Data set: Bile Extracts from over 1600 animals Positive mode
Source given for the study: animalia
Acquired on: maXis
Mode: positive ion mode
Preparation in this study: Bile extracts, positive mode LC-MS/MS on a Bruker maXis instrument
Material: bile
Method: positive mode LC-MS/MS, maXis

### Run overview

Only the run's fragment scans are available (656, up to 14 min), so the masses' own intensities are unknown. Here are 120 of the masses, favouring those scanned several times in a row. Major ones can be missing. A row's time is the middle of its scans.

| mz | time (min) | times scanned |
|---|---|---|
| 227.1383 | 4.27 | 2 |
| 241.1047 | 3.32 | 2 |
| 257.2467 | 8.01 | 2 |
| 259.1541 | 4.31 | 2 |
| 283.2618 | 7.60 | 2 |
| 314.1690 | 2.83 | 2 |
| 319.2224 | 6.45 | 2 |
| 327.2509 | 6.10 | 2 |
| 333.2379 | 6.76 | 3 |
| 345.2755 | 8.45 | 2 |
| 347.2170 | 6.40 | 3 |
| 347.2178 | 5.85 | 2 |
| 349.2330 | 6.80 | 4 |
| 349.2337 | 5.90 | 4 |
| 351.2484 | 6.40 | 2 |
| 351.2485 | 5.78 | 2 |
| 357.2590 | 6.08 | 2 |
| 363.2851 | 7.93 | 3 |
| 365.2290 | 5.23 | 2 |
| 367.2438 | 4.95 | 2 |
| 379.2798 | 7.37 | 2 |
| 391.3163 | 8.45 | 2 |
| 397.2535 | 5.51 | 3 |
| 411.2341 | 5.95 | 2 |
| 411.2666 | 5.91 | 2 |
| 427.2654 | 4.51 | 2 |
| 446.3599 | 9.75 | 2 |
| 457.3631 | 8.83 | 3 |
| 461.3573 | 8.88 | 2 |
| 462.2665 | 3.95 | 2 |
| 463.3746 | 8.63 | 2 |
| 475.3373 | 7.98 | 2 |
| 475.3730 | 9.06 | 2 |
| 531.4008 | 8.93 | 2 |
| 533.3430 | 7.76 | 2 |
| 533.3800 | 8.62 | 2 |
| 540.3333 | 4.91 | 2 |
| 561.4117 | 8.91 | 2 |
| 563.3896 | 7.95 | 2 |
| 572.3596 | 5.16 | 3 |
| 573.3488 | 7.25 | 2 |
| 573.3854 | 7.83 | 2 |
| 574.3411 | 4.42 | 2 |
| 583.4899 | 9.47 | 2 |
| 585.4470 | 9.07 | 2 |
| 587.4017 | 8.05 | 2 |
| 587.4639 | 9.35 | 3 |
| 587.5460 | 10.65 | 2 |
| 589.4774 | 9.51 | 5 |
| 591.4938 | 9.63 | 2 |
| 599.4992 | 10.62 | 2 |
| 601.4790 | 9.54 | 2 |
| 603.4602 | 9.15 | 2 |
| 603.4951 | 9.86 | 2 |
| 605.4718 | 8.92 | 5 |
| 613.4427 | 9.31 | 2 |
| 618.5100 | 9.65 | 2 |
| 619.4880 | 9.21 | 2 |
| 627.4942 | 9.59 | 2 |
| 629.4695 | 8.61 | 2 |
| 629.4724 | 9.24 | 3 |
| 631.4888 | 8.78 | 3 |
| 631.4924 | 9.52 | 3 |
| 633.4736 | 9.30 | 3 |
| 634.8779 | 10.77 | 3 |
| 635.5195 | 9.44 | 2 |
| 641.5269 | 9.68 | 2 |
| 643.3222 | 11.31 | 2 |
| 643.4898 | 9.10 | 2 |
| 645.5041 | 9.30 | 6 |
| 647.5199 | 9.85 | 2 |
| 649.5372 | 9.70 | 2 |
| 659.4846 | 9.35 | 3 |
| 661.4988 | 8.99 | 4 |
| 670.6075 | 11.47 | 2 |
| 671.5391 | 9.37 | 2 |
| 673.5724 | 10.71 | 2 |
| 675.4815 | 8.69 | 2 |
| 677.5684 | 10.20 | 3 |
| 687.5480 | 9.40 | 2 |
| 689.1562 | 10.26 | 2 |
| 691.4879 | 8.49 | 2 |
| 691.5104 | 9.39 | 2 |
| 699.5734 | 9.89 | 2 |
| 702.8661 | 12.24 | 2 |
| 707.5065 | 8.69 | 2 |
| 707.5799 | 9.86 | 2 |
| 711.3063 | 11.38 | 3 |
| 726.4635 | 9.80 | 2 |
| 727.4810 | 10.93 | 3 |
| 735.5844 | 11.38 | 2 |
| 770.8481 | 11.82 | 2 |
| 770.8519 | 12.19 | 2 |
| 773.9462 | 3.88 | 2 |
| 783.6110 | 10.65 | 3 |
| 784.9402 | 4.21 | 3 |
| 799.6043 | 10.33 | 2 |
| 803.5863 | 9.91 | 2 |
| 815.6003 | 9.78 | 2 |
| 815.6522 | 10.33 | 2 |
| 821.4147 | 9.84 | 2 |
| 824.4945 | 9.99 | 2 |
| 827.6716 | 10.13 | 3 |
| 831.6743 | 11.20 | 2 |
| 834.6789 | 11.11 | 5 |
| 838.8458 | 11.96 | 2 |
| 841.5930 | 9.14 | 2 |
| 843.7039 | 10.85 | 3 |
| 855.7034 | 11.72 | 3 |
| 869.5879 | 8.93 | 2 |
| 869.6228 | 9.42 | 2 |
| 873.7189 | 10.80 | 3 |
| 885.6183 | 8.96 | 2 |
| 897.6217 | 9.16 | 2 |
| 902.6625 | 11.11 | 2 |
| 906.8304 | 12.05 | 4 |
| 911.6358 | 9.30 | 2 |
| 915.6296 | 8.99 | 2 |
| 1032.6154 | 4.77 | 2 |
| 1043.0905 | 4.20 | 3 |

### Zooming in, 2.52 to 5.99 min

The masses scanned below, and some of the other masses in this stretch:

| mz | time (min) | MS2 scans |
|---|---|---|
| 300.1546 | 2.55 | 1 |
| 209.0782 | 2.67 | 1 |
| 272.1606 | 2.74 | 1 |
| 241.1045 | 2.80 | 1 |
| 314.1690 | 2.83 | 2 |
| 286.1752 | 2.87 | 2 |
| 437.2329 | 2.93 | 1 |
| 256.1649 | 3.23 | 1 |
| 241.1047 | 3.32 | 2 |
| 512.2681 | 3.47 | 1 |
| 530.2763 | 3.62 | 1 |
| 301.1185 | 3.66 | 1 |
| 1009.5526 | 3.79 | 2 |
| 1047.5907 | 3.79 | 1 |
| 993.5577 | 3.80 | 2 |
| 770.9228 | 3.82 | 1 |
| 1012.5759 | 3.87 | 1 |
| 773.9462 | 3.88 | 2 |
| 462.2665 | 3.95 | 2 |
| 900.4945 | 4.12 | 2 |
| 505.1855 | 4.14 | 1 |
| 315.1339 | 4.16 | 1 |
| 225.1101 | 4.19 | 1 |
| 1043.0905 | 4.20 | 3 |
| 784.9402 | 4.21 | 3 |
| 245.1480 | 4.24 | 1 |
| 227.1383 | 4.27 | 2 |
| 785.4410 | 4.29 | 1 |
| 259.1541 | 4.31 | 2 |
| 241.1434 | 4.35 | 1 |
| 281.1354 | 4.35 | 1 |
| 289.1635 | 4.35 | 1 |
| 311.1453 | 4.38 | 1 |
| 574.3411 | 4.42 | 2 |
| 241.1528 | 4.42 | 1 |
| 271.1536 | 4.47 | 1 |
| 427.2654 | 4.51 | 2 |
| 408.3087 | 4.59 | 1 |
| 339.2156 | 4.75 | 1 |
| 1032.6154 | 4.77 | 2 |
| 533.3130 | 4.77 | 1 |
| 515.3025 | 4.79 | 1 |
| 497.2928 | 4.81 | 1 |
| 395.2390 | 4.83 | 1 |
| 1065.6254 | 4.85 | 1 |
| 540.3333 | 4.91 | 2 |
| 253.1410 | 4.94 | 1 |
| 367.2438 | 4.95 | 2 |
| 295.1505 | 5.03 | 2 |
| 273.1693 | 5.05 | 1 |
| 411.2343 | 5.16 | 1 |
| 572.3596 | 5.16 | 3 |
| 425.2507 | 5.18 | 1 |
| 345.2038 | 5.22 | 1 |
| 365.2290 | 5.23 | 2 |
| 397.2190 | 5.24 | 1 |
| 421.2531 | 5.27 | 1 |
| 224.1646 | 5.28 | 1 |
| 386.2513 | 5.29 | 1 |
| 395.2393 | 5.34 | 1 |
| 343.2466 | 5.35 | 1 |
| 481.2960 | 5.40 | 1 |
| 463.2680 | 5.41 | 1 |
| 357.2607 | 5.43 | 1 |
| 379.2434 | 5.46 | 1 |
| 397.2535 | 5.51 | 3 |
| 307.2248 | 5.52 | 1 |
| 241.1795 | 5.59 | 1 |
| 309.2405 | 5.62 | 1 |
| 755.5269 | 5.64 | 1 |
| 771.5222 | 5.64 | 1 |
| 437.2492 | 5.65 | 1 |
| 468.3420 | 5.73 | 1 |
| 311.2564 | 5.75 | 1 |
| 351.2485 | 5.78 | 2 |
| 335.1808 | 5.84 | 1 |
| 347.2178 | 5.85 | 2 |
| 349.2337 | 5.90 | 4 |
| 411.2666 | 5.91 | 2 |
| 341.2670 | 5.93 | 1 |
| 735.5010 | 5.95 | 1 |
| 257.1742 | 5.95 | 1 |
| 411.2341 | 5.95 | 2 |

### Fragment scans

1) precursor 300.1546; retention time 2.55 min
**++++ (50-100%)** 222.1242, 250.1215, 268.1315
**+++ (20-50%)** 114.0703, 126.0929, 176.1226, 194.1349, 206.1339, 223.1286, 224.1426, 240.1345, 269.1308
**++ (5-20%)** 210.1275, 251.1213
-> Precursor loses C2H4O2 to 240.1345. Fragments with one fitting formula: 126.0929 C7H12NO+.

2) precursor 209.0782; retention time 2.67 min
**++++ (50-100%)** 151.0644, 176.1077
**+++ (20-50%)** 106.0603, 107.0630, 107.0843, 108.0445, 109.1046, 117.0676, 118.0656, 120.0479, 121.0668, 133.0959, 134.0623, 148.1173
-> Ion formula probably C9H14NaO4+. This ion alone may not settle the call.

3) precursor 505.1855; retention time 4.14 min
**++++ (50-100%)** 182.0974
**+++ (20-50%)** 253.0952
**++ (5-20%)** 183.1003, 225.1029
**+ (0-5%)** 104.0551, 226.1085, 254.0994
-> Composition C30H25N4O4+; not identified further.
Peak assignments:
  225.1029: C14H13N2O+
  182.0974: C13H12N+

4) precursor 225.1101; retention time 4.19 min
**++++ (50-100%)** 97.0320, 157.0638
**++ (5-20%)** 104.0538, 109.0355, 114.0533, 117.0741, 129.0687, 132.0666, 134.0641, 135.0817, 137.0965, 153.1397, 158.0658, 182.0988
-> Ion formula probably C12H17O4+. A better scan would help confirm this. Some main peaks are unassigned, so the spectrum may be mixed.

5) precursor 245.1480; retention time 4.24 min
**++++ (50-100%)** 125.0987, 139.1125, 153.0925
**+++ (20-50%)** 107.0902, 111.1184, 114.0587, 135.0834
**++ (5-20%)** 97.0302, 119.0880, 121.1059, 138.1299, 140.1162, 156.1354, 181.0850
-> No confident match or formula.

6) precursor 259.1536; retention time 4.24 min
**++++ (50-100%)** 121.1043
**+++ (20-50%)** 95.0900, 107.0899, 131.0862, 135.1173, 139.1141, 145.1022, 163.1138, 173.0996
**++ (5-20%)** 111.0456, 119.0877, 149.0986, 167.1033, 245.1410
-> C13H23O5+; most likely C13H22O5 as [M+H]+. No structure assigned. Some main peaks are unassigned, so the spectrum may be mixed.

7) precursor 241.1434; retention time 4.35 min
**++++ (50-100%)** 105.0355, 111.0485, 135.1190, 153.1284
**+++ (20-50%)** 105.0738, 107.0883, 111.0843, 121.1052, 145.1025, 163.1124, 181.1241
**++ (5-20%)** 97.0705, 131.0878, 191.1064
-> Ion formula probably C13H21O4+. Some main peaks are unassigned, so the spectrum may be mixed.

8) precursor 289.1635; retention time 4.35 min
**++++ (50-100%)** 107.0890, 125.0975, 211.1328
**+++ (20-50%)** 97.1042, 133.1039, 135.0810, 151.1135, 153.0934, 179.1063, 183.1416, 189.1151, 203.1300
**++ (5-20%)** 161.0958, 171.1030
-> Ion formula probably C14H25O6+. Some main peaks are unassigned, so the spectrum may be mixed.

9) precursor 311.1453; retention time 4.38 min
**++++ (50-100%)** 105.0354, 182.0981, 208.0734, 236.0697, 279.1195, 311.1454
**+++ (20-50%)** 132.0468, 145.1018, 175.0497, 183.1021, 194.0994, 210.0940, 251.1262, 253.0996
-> Precursor loses CH4O to 279.1195, C2H4O2 to 251.1262.

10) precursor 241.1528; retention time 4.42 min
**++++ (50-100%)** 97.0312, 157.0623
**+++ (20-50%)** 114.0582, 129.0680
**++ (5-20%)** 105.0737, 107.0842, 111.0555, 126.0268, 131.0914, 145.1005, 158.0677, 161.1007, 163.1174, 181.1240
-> Ion formula probably C12H21N2O3+.

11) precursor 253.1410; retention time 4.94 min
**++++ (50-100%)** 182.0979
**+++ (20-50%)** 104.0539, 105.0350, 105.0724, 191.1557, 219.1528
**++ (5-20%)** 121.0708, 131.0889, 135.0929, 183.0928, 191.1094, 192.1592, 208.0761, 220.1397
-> Ion formula probably C14H21O4+. A better scan would help confirm this. Some main peaks are unassigned, so the spectrum may be mixed.

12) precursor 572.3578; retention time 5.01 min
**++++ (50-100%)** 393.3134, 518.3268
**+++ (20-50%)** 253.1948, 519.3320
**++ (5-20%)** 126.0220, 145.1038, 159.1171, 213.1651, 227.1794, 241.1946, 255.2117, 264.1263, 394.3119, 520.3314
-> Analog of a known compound (CC(CCC(=O)NCCS(=O)(=O)O)C1C(O)CC2C3C(O)CC4CC(O)CCC4(C)C3CCC21C); mass difference +56.0626, +C4H8. That gives C30H53NO7S ([M+H]+). Treat the relationship as a lead only.
Peak assignments:
  518.3268: C30H48NO4S+ (3 H2O lost)
  264.1263: C11H22NO4S+
  253.1948: C19H25+
  241.1946: C18H25+
  227.1794: C17H23+
  159.1171: C12H15+
  145.1038: C8H17S+
  126.0220: C2H8NO3S+

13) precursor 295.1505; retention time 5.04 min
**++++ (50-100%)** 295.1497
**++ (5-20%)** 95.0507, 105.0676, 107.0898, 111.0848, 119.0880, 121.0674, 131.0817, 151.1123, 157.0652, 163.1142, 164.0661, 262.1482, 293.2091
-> Composition C14H24NaO5+; not identified further. This ion alone may not settle the call.

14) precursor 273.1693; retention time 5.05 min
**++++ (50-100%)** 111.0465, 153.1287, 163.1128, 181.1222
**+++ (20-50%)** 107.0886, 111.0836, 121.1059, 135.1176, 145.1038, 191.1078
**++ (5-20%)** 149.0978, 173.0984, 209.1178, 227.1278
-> C14H25O5+; most likely C14H24O5 as [M+H]+. No structure assigned.
Peak assignments:
  227.1278: C12H19O4+ (C2H6O lost)
  209.1178: C12H17O3+
  191.1078: C12H15O2+
  181.1222: C11H17O2+ (C3H8O3 lost)
  163.1128: C11H15O+
  153.1287: C10H17O+ (C4H8O4 lost)
  149.0978: C10H13O+
  135.1176: C10H15+ (C4H10O5 lost)

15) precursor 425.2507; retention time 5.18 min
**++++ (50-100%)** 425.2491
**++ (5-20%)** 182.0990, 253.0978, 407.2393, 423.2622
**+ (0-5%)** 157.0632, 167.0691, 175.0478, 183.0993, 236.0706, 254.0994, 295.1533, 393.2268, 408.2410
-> Precursor loses H2O to 407.2393, CH4O to 393.2268.

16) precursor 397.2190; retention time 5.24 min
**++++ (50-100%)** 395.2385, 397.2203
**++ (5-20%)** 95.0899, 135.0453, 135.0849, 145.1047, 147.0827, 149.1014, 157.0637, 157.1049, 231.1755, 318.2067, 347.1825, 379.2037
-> Ion formula probably C19H34NaO7+. The call may need more than this one scan.

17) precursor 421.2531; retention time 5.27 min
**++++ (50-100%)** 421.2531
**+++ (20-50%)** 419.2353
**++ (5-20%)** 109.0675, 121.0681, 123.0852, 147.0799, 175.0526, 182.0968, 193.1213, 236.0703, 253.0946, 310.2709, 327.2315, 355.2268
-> Ion formula probably C24H37O6+. A better scan would help confirm this.

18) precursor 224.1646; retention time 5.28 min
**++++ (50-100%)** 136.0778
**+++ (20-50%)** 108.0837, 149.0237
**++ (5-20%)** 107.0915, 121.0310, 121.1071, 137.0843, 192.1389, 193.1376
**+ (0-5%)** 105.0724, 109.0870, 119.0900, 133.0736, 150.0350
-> Ion formula probably C13H22NO2+. Some main peaks are unassigned, so the spectrum may be mixed.

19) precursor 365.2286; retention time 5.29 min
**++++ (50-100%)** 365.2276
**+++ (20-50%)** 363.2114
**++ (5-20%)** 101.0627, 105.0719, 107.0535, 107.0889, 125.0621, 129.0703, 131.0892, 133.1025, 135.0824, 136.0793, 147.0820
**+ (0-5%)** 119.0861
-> Ion formula probably C21H33O5+. The call may need more than this one scan.

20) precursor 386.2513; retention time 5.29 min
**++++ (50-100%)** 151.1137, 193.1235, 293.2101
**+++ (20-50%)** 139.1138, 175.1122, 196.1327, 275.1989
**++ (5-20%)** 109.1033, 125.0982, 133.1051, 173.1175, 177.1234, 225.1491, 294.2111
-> Ion formula probably C20H36NO6+.
Peak assignments:
  293.2101: C18H29O3+ (C2H7NO3 lost)
  275.1989: C18H27O2+
  225.1491: C13H21O3+ (C7H15NO3 lost)
  196.1327: C11H18NO2+ (C9H18O4 lost)
  193.1235: C12H17O2+ (C8H19NO4 lost)
  175.1122: C12H15O+
  173.1175: C9H17O3+

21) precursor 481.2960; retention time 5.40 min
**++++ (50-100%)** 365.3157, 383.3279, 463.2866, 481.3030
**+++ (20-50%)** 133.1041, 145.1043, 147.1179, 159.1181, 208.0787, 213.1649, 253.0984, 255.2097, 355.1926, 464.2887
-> C27H45O5S+; most likely C27H48O7S as [M+H-2H2O]+. No structure assigned.
Peak assignments:
  481.3030: precursor
  463.2866: C27H43O4S+ (H2O lost)
  383.3279: C27H43O+ (H2O4S lost)
  355.1926: C19H31O4S+ (C8H14O lost)
  255.2097: C19H27+
  147.1179: C11H15+
  145.1043: C8H17S+
  133.1041: C7H17S+
Ranked candidates for C27H48O7S [M+H-2H2O]+:
  CC(CCCC(C)C1CCC2C3C(O)CC4CC(O)CCC4(C)C3CC(O)C12C)COS(=O)(=O)O (in silico) (0.10)
  other (0.90)

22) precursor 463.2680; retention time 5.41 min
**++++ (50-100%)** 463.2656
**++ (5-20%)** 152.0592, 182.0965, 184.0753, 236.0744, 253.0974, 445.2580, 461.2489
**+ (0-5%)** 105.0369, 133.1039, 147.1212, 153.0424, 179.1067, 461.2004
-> Precursor loses H2O to 445.2580.

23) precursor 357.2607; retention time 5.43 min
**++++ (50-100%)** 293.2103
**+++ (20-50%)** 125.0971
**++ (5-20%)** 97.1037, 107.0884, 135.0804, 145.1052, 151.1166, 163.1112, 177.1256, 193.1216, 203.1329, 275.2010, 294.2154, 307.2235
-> Ion formula probably C20H37O5+.
Peak assignments:
  307.2235: C19H31O3+
  293.2103: C18H29O3+
  275.2010: C18H27O2+
  193.1216: C12H17O2+
  177.1256: C12H17O+
  163.1112: C11H15O+
  135.0804: C9H11O+
  125.0971: C8H13O+

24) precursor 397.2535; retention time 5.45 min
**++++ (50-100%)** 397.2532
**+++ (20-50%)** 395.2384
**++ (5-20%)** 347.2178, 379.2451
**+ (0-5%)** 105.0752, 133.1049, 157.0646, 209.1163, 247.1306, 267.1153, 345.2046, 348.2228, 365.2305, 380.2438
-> Ion formula probably C20H38NaO6+. A better scan would help confirm this.

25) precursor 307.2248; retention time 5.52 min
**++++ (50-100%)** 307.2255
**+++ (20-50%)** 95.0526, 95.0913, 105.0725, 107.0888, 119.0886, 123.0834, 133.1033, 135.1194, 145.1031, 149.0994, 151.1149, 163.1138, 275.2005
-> Ion formula probably C19H31O3+. Some main peaks are unassigned, so the spectrum may be mixed.

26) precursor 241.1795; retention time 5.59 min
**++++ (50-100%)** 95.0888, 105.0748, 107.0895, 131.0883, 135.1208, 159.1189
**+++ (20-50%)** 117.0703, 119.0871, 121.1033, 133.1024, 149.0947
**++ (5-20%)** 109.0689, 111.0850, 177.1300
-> Ion formula probably C14H25O3+. Some main peaks are unassigned, so the spectrum may be mixed.

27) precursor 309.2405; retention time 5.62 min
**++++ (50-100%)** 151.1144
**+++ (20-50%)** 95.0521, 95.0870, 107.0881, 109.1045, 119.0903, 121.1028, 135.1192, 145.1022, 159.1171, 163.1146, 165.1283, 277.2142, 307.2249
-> Ion formula probably C19H33O3+. Some main peaks are unassigned, so the spectrum may be mixed.

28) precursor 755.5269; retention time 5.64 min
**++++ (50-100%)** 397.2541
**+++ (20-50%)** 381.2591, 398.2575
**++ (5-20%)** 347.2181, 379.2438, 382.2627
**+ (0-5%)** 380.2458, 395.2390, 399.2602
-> Candidate ion formulas, none certain: C42H75O11+, score 0.13.

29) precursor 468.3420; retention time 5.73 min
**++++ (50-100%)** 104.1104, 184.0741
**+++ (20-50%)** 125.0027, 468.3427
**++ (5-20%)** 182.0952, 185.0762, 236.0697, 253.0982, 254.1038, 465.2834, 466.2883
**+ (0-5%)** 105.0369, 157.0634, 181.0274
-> C23H51NO6P+; most likely C23H50NO6P as [M+H]+. No structure assigned.

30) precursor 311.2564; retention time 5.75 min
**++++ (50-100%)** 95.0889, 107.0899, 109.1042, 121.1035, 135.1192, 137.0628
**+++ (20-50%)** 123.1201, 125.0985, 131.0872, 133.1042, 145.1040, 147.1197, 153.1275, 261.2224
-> Ion formula probably C19H35O3+. Some main peaks are unassigned, so the spectrum may be mixed.

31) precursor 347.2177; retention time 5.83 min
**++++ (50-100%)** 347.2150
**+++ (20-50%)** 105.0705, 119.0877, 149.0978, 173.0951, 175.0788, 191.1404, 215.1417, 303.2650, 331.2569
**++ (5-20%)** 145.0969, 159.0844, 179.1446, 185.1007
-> No annotation.

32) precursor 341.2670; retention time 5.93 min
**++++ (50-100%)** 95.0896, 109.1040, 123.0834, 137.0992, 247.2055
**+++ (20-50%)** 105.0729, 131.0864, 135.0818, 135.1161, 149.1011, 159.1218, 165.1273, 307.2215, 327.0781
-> Ion formula probably C20H37O4+. May be an in-source fragment. Some main peaks are unassigned, so the spectrum may be mixed.

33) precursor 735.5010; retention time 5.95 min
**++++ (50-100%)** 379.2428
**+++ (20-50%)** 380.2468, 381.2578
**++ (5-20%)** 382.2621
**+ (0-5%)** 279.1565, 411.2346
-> Candidate ion formulas, none certain: C42H71O10+, score 0.17.

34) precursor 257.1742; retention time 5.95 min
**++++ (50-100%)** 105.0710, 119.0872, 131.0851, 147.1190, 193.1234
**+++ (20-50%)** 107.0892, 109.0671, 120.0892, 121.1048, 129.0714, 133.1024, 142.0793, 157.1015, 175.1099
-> Ion formula probably C14H25O4+.
Peak assignments:
  193.1234: C12H17O2+
  175.1099: C12H15O+
  157.1015: C12H13+
  133.1024: C10H13+
  131.0851: C10H11+
  129.0714: C10H9+
  119.0872: C9H11+
  105.0710: C8H9+

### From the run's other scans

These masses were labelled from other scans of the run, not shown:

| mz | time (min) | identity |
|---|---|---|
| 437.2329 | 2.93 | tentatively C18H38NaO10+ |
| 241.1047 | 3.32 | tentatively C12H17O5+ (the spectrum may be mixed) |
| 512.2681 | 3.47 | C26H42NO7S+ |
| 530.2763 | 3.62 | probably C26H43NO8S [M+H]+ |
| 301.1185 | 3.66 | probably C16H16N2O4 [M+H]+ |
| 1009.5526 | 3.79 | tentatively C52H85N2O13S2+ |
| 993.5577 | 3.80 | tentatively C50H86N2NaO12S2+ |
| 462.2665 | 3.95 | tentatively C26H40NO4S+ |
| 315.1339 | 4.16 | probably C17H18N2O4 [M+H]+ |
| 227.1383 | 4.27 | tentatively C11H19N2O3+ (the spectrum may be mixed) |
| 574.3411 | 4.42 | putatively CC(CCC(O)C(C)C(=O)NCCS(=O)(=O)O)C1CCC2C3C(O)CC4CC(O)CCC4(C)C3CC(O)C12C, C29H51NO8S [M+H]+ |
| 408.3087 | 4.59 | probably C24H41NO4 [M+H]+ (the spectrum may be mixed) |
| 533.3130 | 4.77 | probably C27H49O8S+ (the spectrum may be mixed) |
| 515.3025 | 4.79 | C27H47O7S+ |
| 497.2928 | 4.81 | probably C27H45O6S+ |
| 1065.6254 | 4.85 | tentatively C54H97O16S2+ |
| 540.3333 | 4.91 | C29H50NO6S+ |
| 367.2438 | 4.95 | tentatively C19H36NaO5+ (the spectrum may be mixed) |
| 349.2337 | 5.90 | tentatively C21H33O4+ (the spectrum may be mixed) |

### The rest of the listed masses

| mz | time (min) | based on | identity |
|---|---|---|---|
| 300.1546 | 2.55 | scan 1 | unlabelled |
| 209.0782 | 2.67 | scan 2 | tentatively C9H14NaO4+ |
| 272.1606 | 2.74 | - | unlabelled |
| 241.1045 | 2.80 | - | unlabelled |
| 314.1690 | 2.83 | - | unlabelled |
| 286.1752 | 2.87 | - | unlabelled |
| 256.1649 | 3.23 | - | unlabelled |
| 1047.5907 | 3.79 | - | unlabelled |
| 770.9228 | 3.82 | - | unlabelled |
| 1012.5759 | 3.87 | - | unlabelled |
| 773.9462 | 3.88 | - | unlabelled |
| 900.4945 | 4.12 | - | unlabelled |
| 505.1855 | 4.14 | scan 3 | C30H25N4O4+ |
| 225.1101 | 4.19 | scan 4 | tentatively C12H17O4+ (the spectrum may be mixed) |
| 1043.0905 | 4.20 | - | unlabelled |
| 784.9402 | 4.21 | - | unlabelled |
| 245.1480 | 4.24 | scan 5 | unlabelled |
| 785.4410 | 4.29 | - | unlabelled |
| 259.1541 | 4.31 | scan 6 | probably C13H22O5 [M+H]+ (the spectrum may be mixed) |
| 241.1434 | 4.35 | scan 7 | tentatively C13H21O4+ (the spectrum may be mixed) |
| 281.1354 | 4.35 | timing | probably [M+Na]+ of the molecule that gives 259.1541 (C13H22O5) |
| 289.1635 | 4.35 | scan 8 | tentatively C14H25O6+ (the spectrum may be mixed) |
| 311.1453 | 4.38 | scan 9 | unlabelled |
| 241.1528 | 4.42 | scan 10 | tentatively C12H21N2O3+ |
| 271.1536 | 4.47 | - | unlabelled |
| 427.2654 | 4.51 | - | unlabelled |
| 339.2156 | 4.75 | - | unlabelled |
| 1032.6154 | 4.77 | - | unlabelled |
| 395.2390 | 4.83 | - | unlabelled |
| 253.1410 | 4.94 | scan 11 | tentatively C14H21O4+ (the spectrum may be mixed) |
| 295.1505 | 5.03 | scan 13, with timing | probably [M+Na]+ of the molecule that gives 273.1693 (C14H24O5) |
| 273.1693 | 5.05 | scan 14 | probably C14H24O5 [M+H]+ |
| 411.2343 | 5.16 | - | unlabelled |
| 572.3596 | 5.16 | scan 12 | probably C30H53NO7S [M+H]+ |
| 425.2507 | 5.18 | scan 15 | unlabelled |
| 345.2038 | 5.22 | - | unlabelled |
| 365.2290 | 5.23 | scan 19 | tentatively C21H33O5+ |
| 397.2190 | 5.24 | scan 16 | tentatively C19H34NaO7+ |
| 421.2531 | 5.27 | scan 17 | tentatively C24H37O6+ |
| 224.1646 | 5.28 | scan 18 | tentatively C13H22NO2+ (the spectrum may be mixed) |
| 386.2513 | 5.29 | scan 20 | tentatively C20H36NO6+ |
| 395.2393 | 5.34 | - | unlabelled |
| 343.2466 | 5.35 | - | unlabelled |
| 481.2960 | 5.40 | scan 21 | probably C27H48O7S [M+H-2H2O]+ |
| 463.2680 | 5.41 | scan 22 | unlabelled |
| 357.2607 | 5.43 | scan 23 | tentatively C20H37O5+ |
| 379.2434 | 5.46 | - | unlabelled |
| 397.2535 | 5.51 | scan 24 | tentatively C20H38NaO6+ |
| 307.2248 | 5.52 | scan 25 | tentatively C19H31O3+ (the spectrum may be mixed) |
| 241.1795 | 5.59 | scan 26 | tentatively C14H25O3+ (the spectrum may be mixed) |
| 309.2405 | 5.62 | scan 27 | tentatively C19H33O3+ (the spectrum may be mixed) |
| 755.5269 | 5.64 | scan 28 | unlabelled |
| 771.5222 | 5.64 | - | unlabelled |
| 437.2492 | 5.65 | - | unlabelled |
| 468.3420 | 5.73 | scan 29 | probably C23H50NO6P [M+H]+ |
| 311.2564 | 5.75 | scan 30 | tentatively C19H35O3+ (the spectrum may be mixed) |
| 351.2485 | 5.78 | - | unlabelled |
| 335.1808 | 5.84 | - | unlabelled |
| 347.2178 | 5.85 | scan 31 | unlabelled |
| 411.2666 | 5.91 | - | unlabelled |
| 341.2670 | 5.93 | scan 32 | tentatively C20H37O4+ (the spectrum may be mixed) |
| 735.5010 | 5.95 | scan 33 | unlabelled |
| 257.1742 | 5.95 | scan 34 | tentatively C14H25O4+ |
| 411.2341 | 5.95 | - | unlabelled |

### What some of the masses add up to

- At 4.31 min, 2 masses probably come from one molecule, C13H22O5: 259.1541 [M+H]+ and 281.1354 [M+Na]+.
- At 5.05 min, 2 masses probably come from one molecule, C14H24O5: 273.1693 [M+H]+ and 295.1505 [M+Na]+.